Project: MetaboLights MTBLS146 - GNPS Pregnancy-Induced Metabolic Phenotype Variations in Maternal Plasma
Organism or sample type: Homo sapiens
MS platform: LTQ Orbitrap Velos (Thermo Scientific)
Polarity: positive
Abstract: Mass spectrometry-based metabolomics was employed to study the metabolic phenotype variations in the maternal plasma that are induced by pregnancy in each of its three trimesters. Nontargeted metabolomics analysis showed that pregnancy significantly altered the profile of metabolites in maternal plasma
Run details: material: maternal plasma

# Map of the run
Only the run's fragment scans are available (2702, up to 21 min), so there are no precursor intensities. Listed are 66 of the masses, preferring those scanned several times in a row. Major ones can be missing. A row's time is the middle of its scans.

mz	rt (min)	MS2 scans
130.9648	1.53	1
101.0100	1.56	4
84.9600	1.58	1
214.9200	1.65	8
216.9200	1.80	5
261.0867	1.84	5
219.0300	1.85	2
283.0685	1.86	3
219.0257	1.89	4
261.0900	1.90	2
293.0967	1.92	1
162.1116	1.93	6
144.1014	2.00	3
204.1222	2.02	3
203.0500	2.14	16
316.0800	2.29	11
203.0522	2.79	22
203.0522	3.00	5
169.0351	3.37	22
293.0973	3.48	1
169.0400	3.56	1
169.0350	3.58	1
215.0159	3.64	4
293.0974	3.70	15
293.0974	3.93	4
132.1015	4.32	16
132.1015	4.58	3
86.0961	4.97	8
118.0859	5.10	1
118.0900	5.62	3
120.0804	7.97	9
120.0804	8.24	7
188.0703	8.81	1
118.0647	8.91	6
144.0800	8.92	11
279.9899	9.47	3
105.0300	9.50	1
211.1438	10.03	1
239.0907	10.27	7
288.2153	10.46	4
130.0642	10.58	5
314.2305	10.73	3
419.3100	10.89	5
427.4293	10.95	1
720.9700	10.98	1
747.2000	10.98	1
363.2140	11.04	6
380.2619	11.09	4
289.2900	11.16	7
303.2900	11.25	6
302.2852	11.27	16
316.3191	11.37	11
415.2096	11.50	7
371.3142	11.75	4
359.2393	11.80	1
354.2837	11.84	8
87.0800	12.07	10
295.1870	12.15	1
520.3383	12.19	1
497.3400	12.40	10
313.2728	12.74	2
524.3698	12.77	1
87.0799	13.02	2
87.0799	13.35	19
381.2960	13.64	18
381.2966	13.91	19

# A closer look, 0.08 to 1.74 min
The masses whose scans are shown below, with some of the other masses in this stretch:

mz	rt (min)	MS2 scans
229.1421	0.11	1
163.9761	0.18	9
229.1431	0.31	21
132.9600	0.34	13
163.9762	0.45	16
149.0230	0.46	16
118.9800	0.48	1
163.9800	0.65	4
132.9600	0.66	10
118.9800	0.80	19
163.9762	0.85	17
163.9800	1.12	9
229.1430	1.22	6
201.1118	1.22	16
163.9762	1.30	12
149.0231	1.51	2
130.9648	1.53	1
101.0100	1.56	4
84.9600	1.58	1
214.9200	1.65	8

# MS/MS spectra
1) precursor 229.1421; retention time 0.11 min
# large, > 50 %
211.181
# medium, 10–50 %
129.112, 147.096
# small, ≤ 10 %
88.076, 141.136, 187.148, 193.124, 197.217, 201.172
Ion formula C12H21O4+; adduct and structure open. A better scan would help confirm this. Much of the strong signal is not assigned to this ion.

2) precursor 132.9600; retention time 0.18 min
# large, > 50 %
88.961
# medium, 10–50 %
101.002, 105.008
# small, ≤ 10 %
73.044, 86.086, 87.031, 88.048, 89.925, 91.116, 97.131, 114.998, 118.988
Likely inorganic or metal-containing ion. A better scan would help confirm this.

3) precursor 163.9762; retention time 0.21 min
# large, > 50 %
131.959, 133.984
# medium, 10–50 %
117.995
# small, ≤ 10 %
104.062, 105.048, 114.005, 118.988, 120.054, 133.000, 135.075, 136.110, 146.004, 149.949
Likely inorganic or metal-containing ion. A better scan would help confirm this.

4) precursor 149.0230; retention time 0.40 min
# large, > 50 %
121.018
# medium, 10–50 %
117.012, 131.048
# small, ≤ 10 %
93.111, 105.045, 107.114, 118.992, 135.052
Best ion formula, uncertain: C8H5O3+. A better scan would help confirm this. Much of the strong signal is not assigned to this ion.

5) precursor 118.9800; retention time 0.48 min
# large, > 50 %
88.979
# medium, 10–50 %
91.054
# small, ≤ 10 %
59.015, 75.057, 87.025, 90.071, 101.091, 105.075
Likely inorganic or metal-containing ion. A better scan would help confirm this.

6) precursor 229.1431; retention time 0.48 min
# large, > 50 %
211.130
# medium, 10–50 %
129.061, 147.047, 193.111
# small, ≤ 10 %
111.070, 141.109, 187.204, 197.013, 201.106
Ion C12H21O4+, likely [M+H]+ of C12H20O4; structure open.

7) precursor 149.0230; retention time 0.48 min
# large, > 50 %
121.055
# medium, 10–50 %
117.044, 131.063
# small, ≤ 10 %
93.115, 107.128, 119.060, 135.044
Best ion formula, uncertain: C8H5O3+. A better scan would help confirm this. Much of the strong signal is not assigned to this ion.

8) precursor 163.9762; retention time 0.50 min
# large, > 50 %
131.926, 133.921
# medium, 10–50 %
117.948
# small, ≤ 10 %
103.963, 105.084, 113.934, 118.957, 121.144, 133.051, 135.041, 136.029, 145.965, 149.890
Likely inorganic or metal-containing ion. A better scan would help confirm this.

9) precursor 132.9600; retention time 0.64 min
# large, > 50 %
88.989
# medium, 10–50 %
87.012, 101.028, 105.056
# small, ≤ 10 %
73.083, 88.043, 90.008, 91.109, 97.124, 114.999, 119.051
Likely inorganic or metal-containing ion. A better scan would help confirm this.

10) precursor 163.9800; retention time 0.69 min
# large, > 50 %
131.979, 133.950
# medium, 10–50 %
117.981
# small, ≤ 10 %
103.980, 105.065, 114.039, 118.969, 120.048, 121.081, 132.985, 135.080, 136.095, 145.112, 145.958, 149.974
Likely inorganic or metal-containing ion. A better scan would help confirm this.

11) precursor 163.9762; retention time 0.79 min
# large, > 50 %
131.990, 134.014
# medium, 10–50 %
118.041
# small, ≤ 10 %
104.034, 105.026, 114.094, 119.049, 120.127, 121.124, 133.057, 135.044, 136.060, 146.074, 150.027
Likely inorganic or metal-containing ion. A better scan would help confirm this.

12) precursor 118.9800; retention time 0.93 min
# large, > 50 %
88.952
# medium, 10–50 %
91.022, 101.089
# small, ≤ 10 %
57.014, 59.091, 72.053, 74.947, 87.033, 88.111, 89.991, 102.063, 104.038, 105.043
Likely inorganic or metal-containing ion.

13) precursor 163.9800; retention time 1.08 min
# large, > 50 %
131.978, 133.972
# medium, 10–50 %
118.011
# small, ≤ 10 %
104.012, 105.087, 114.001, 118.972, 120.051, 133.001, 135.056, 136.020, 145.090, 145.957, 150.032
Likely inorganic or metal-containing ion. A better scan would help confirm this.

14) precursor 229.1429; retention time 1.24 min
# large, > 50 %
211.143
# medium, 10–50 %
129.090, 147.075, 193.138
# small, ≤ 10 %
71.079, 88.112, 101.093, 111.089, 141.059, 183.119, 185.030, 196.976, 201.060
Best ion formula, uncertain: C12H21O4+. A better scan would help confirm this. Much of the strong signal is not assigned to this ion.

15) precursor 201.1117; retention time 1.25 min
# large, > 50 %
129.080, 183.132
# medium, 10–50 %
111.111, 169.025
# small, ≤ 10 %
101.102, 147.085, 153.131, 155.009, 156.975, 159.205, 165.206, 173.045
Best ion formula, uncertain: C10H17O4+. A better scan would help confirm this. Much of the strong signal is not assigned to this ion.

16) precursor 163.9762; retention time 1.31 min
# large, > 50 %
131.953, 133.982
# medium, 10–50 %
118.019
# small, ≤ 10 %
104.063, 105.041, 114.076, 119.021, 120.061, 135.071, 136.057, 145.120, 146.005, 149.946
Likely inorganic or metal-containing ion. A better scan would help confirm this.

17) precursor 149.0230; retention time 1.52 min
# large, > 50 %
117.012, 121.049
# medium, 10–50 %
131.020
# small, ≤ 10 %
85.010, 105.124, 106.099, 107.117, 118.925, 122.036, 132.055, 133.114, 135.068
Best ion formula, uncertain: C8H5O3+. A better scan would help confirm this. Much of the strong signal is not assigned to this ion.

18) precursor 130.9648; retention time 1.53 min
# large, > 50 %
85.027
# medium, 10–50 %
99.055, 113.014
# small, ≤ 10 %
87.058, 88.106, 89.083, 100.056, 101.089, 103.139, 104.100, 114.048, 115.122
Likely inorganic or metal-containing ion. A better scan would help confirm this.

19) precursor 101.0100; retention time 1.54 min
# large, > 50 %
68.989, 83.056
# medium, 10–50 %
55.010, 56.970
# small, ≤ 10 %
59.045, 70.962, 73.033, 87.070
Likely inorganic or metal-containing ion. A better scan would help confirm this.

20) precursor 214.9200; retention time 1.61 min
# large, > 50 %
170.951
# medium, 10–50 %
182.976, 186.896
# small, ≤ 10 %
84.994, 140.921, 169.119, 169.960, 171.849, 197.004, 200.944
Likely inorganic or metal-containing ion.

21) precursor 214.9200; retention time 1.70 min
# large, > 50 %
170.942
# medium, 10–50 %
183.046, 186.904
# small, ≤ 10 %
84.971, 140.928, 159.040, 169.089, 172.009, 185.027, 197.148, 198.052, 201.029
Likely inorganic or metal-containing ion. A better scan would help confirm this.

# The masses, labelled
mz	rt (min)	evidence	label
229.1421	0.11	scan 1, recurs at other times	probably C12H21O4+ (the spectrum may be mixed) (perhaps background, or a peak's tail)
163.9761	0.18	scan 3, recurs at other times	probably an inorganic or metal-containing ion (perhaps background, or a peak's tail)
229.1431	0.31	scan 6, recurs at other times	probably C12H20O4 [M+H]+ (perhaps background, or a peak's tail)
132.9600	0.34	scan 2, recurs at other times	probably an inorganic or metal-containing ion (perhaps background, or a peak's tail)
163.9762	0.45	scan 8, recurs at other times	probably an inorganic or metal-containing ion (perhaps background, or a peak's tail)
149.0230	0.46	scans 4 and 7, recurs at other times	tentatively C8H5O3+ (the spectrum may be mixed) (perhaps background, or a peak's tail)
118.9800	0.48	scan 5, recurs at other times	probably an inorganic or metal-containing ion (perhaps background, or a peak's tail)
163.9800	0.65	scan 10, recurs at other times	probably an inorganic or metal-containing ion (perhaps background, or a peak's tail)
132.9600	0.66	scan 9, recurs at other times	probably an inorganic or metal-containing ion (perhaps background, or a peak's tail)
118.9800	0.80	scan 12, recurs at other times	probably an inorganic or metal-containing ion (perhaps background, or a peak's tail)
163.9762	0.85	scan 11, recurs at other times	probably an inorganic or metal-containing ion (perhaps background, or a peak's tail)
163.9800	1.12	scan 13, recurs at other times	probably an inorganic or metal-containing ion (perhaps background, or a peak's tail)
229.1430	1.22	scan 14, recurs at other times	tentatively C12H21O4+ (the spectrum may be mixed) (perhaps background, or a peak's tail)
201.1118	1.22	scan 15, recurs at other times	tentatively C10H17O4+ (the spectrum may be mixed) (perhaps background, or a peak's tail)
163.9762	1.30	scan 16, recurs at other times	probably an inorganic or metal-containing ion (perhaps background, or a peak's tail)
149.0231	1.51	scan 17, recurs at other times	tentatively C8H5O3+ (the spectrum may be mixed) (perhaps background, or a peak's tail)
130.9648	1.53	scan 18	probably an inorganic or metal-containing ion
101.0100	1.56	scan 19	probably an inorganic or metal-containing ion
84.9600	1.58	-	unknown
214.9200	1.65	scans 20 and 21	probably an inorganic or metal-containing ion